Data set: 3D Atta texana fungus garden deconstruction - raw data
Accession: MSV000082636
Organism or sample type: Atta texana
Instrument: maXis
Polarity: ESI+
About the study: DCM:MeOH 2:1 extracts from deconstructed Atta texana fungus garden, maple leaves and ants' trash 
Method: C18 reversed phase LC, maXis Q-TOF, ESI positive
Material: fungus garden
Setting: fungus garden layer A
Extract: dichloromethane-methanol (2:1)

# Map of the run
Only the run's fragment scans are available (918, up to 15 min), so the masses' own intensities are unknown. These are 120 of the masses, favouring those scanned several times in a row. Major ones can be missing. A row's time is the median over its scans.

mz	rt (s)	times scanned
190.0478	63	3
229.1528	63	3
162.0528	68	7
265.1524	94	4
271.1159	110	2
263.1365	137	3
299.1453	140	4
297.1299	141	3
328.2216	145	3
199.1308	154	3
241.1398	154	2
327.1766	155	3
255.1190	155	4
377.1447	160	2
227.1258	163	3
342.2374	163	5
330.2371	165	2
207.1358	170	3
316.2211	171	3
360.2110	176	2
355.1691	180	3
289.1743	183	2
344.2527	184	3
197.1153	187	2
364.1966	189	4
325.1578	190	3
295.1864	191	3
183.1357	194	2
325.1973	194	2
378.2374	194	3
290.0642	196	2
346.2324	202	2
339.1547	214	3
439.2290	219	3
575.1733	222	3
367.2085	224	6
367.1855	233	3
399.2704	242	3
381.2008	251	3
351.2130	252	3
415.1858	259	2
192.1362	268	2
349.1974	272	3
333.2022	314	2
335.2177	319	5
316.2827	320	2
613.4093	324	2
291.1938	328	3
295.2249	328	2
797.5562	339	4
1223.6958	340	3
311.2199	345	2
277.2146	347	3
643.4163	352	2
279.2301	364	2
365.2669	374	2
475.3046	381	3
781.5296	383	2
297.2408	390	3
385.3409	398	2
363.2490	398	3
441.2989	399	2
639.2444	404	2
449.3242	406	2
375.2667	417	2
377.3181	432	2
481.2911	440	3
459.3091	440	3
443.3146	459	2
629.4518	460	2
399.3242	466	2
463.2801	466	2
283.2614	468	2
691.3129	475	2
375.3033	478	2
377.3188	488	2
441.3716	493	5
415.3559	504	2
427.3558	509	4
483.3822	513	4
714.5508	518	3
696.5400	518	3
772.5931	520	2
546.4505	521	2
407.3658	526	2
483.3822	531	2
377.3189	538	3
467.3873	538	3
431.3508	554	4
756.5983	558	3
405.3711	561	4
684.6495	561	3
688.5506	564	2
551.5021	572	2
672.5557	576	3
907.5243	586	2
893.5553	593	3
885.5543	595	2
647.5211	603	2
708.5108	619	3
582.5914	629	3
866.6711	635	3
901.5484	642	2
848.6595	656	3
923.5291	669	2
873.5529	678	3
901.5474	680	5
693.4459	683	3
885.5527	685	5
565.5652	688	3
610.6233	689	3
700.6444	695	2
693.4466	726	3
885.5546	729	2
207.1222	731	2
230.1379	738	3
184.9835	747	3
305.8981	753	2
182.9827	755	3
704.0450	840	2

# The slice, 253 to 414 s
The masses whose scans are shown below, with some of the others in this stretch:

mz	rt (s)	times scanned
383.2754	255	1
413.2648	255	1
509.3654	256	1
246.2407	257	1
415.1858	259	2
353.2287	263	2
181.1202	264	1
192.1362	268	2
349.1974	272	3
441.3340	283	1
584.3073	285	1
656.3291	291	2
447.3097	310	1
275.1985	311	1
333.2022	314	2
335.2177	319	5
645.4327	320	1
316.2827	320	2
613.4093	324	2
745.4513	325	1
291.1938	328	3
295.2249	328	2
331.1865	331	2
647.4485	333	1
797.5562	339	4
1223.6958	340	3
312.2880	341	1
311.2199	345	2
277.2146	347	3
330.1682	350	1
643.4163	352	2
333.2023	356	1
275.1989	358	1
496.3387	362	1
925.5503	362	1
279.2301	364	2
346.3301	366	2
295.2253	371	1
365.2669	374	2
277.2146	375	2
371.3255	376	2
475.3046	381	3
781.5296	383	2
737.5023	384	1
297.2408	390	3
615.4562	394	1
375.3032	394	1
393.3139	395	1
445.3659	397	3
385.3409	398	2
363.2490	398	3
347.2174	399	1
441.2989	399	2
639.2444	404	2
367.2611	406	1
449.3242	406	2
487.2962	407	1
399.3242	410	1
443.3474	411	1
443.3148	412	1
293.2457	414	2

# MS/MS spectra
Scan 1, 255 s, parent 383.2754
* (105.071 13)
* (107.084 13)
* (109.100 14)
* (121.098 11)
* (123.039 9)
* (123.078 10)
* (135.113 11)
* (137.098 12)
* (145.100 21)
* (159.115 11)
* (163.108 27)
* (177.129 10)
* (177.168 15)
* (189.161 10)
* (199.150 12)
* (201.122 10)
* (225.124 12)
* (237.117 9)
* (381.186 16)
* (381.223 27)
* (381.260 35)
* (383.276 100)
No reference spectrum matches. No formula scored well. Fragments with one fitting formula: 135.113 C5H15N2O2+.

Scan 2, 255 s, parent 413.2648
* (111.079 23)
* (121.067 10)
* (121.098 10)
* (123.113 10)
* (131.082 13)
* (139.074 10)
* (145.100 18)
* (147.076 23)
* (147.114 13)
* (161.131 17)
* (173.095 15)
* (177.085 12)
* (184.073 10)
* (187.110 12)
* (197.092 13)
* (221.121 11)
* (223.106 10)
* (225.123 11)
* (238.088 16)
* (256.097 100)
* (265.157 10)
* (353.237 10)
Tentative composition C24H38NaO4+. Much of the strong signal is not assigned to this ion.

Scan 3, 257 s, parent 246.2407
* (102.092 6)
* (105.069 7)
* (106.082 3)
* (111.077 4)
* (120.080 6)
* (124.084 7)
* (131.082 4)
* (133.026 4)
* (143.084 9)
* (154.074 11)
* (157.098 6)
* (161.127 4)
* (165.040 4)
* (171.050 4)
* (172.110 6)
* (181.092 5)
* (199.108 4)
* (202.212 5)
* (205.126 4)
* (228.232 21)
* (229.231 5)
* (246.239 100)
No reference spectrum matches. No formula scored well.

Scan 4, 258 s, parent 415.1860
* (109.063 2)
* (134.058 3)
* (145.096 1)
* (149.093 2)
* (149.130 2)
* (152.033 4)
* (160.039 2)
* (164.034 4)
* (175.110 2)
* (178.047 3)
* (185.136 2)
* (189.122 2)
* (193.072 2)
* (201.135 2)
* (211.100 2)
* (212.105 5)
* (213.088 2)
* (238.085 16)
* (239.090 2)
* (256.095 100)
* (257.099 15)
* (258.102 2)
Tentative composition C22H27N2O6+.
Annotated peaks: m/z 256.095 C15H14NO3+

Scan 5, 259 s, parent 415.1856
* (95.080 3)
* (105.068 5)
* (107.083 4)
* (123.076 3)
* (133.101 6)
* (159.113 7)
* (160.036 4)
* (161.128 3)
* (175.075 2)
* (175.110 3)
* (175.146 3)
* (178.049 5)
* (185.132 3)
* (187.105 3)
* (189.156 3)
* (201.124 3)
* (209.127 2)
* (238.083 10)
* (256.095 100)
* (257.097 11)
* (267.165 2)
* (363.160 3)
Likely formula C22H26N2O6 ([M+H]+, ion C22H27N2O6+).
Annotated peaks: m/z 256.095 C15H14NO3+; m/z 238.083 C12H14O5+•; m/z 178.049 C9H8NO3+; m/z 159.113 C7H15N2O2+; m/z 133.101 C10H13+

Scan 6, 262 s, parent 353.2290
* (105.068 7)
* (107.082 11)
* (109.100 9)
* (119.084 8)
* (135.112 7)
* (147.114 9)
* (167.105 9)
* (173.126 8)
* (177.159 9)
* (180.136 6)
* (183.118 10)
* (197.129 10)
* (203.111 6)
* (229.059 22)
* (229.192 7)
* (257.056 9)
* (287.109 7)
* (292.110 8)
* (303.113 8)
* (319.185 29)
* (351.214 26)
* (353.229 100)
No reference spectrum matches. No formula scored well. Fragments with one fitting formula: 135.112 C5H15N2O2+.

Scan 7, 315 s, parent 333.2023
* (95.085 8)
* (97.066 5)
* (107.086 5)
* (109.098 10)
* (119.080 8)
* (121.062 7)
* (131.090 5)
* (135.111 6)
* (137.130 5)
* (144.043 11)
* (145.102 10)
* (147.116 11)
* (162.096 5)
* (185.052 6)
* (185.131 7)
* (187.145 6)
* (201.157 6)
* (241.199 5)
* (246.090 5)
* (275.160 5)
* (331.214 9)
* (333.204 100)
Tentative composition C18H30NaO4+. This scan alone may not settle the call.

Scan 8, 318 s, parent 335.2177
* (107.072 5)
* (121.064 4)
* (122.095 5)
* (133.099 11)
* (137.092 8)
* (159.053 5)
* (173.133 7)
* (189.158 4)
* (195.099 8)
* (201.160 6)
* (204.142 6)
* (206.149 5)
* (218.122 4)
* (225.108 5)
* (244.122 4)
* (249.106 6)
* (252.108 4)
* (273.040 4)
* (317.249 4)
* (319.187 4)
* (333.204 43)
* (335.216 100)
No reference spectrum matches. No formula scored well.

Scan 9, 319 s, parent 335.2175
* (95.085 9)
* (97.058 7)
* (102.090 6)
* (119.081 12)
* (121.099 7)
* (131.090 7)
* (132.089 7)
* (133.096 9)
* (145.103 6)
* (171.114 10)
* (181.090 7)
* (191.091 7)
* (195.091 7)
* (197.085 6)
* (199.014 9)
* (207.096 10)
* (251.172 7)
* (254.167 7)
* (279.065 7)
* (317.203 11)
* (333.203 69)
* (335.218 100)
Tentative composition C18H32NaO4+. This scan alone may not settle the call.

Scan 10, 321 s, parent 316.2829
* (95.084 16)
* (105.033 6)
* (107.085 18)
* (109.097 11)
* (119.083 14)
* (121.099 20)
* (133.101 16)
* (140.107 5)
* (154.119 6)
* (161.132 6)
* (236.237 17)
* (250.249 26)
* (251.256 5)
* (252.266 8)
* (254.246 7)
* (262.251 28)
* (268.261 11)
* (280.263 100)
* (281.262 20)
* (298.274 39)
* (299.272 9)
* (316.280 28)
Likely formula C18H37NO3 ([M+H]+, ion C18H38NO3+).
Annotated peaks: m/z 298.274 C18H36NO2+ loss of H2O; m/z 280.263 C18H34NO+ loss of 2 H2O; m/z 254.246 C16H32NO+ loss of C2H6O2; m/z 236.237 C16H30N+; m/z 161.132 C12H17+; m/z 140.107 C8H14NO+; m/z 133.101 C10H13+; m/z 107.085 C8H11+

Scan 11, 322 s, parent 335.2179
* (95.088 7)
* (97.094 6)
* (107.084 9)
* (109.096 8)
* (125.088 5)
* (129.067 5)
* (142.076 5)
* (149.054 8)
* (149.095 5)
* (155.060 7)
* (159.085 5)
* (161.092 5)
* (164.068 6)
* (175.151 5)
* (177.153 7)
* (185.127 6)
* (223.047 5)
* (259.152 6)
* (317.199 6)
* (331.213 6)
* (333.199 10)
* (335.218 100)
Tentative composition C18H32NaO4+. This scan alone may not settle the call.

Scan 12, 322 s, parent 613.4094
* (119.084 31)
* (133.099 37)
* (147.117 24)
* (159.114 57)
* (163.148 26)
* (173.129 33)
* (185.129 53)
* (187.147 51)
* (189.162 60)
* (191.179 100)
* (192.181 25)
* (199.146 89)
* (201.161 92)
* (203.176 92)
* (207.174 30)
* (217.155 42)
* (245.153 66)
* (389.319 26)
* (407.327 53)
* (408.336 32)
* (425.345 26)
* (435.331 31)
The ion is C37H57O7+. This scan alone may not settle the call. Much of the strong signal is not assigned to this ion.

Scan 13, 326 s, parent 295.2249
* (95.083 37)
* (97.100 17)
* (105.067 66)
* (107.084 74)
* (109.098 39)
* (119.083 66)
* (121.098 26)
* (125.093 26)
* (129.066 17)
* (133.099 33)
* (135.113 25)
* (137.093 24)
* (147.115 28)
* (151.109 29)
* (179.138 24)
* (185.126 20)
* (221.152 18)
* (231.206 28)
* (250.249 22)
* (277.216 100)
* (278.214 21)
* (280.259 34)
Tentative composition C18H31O3+. Much of the strong signal is not assigned to this ion.

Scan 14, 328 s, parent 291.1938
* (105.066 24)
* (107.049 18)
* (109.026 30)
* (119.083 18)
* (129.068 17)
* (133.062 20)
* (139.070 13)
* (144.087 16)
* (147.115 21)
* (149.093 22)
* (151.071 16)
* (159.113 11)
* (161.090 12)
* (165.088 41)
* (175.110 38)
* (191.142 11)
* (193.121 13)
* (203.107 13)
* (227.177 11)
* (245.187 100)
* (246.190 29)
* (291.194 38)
Tentative composition C18H27O3+. This scan alone may not settle the call. Much of the strong signal is not assigned to this ion.

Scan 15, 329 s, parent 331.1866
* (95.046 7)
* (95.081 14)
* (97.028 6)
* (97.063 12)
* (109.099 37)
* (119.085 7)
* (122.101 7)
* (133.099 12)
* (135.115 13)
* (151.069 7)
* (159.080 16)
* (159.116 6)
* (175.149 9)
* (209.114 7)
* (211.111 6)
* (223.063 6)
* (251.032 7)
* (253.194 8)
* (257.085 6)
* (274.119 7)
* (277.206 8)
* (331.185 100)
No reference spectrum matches. No formula scored well. Fragments with one fitting formula: 159.116 C12H15+, 119.085 C9H11+, 97.028 C5H5O2+.

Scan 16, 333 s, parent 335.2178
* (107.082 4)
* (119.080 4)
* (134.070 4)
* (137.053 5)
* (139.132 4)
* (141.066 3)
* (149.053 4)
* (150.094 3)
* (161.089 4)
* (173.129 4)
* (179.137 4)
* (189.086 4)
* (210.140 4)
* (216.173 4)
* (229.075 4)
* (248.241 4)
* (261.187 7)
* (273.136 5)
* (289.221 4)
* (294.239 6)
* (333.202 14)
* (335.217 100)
Tentative composition C18H32NaO4+. This scan alone may not settle the call.

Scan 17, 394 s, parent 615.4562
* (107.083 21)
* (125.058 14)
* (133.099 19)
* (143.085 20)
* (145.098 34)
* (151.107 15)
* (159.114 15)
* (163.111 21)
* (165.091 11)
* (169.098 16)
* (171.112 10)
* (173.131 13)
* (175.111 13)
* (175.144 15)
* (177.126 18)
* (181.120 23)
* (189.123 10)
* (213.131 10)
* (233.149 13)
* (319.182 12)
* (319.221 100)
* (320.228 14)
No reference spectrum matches. No formula scored well. Fragments with one fitting formula: 151.107 C5H15N2O3+, 143.085 C11H11+.

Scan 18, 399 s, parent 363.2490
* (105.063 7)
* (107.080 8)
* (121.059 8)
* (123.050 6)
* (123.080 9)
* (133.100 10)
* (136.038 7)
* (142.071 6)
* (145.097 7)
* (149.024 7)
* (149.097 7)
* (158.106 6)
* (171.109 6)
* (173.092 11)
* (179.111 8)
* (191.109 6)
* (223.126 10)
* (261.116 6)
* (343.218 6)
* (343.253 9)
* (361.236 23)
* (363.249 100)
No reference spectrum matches. No formula scored well. Fragments with one fitting formula: 173.092 C7H13N2O3+, 145.097 C6H13N2O2+, 133.100 C10H13+.

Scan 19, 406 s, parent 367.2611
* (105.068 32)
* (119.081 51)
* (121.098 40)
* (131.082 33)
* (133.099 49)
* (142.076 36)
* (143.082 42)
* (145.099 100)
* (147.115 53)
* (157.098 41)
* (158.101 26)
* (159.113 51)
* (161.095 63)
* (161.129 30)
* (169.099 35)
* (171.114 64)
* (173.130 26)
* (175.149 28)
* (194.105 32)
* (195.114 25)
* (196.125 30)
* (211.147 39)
Tentative composition C25H35O2+. This scan alone may not settle the call. Much of the strong signal is not assigned to this ion.

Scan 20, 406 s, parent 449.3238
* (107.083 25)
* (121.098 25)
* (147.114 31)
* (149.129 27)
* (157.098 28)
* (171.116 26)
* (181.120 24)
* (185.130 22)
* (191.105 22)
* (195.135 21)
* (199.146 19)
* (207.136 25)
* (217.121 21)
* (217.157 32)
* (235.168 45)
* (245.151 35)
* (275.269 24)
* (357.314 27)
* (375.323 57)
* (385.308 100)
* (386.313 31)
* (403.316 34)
Tentative composition C27H45O5+. This scan alone may not settle the call. Much of the strong signal is not assigned to this ion.

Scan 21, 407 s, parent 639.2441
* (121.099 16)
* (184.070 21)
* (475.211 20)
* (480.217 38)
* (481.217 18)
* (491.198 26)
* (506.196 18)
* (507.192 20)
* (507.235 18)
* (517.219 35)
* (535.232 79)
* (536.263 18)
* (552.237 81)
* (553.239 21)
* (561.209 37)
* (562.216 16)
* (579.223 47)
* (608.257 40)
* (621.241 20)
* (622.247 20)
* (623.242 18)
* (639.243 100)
Tentative composition C35H35N4O8+. Likely class: Tetrapyrroles and derivatives.
Annotated peaks: m/z 639.243 C35H35N4O8+ precursor; m/z 579.223 C33H31N4O6+ loss of C2H4O2; m/z 562.216 C30H32N3O8+ loss of C5H3N; m/z 561.209 C30H31N3O8+•; m/z 552.237 C34H34NO6+ loss of CHN3O2; m/z 517.219 C29H31N3O6+•; m/z 507.192 C31H27N2O5+; m/z 506.196 C32H28NO5+; m/z 480.217 C31H30NO4+

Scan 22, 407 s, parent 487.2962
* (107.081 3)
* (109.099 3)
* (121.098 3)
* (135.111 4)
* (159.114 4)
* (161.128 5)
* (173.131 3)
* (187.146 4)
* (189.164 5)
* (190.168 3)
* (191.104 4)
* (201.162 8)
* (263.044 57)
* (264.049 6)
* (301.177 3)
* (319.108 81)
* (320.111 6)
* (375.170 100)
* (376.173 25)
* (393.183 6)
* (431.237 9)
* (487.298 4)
The ion is C29H44O4P+. This scan alone may not settle the call.

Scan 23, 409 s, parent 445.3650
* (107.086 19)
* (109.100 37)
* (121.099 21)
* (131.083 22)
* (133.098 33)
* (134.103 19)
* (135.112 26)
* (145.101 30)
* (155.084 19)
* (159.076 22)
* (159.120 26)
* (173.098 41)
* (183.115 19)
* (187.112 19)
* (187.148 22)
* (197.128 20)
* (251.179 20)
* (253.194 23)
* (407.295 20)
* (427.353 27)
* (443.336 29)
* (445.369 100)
Tentative composition C29H49O3+. This scan alone may not settle the call. Much of the strong signal is not assigned to this ion.

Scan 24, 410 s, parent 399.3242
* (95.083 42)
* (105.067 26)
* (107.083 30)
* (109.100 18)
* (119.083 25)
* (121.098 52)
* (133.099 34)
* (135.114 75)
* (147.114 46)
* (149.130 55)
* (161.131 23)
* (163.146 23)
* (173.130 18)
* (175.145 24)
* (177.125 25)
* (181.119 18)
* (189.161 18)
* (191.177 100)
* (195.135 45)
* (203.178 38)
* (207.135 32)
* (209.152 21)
Tentative composition C27H43O2+. This scan alone may not settle the call. Much of the strong signal is not assigned to this ion.

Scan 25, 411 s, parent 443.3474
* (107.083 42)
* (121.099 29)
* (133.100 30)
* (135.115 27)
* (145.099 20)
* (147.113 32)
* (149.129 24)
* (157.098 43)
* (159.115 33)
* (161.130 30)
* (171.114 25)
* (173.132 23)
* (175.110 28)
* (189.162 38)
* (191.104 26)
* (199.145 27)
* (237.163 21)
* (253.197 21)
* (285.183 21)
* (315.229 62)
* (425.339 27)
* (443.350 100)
Tentative composition C27H48NaO3+. This scan alone may not settle the call.
Candidates for C27H48O3 [M+Na]+, with the chance of each: 0.13 Cholestane-3,5,6-triol, CC(C)CCCC(C)C1CCC2C3CC(O)C4(O)CC(O)CCC4(C)C3CCC12C; 0.87 something else
Annotated peaks: m/z 443.350 C27H48NaO3+ precursor; m/z 425.339 C27H46NaO2+ loss of H2O; m/z 315.229 C19H32NaO2+; m/z 285.183 C17H26NaO2+; m/z 191.104 C10H16NaO2+; m/z 175.110 C10H16NaO+; m/z 173.132 C13H17+

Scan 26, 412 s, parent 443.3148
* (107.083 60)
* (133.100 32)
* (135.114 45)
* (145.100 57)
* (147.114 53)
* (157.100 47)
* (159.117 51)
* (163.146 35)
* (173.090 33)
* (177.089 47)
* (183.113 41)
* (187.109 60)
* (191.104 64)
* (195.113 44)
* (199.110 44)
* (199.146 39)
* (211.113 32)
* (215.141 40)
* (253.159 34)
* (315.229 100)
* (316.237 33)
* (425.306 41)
Tentative composition C28H43O4+. Much of the strong signal is not assigned to this ion.

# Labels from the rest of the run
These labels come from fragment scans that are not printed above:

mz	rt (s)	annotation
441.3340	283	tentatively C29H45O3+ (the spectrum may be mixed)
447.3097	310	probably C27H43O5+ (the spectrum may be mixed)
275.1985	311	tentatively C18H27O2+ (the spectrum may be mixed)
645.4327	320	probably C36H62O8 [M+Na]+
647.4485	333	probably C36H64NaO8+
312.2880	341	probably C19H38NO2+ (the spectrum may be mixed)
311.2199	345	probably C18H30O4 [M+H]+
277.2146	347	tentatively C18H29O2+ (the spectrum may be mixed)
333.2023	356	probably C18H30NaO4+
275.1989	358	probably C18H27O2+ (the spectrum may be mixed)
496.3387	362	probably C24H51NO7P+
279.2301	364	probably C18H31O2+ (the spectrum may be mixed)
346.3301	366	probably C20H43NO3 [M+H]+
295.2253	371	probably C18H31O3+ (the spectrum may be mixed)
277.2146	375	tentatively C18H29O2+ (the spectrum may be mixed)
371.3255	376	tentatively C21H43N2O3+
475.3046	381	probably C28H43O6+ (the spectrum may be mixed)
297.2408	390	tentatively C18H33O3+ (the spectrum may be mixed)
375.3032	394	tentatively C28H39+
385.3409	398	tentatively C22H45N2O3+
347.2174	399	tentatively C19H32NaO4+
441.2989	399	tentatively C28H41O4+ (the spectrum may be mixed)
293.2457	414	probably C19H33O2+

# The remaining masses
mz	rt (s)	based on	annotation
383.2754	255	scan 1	unlabelled
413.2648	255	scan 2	tentatively C24H38NaO4+ (the spectrum may be mixed)
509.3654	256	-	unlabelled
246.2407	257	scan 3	unlabelled
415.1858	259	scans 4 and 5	probably C22H26N2O6 [M+H]+
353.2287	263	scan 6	unlabelled
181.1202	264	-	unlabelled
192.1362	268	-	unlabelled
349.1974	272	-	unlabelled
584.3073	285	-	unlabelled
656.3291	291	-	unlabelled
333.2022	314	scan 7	tentatively C18H30NaO4+
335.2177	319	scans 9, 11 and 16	tentatively C18H32NaO4+
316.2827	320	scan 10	probably C18H37NO3 [M+H]+
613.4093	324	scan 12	probably C37H57O7+ (the spectrum may be mixed)
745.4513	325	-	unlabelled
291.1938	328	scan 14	tentatively C18H27O3+ (the spectrum may be mixed)
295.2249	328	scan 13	tentatively C18H31O3+ (the spectrum may be mixed)
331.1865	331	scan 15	unlabelled
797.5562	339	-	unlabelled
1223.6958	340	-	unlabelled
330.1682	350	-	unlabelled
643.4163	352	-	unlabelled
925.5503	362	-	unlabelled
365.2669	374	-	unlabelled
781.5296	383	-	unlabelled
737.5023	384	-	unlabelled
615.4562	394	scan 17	unlabelled
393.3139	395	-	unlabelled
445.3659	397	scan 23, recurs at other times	tentatively C29H49O3+ (the spectrum may be mixed) (perhaps background, or a peak's tail)
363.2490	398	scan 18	unlabelled
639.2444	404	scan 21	tentatively C35H35N4O8+
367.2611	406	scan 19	tentatively C25H35O2+ (the spectrum may be mixed)
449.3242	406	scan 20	tentatively C27H45O5+ (the spectrum may be mixed)
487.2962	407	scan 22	probably C29H44O4P+
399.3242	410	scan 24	tentatively C27H43O2+ (the spectrum may be mixed)
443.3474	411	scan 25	tentatively C27H48NaO3+
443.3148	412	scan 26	tentatively C28H43O4+ (the spectrum may be mixed)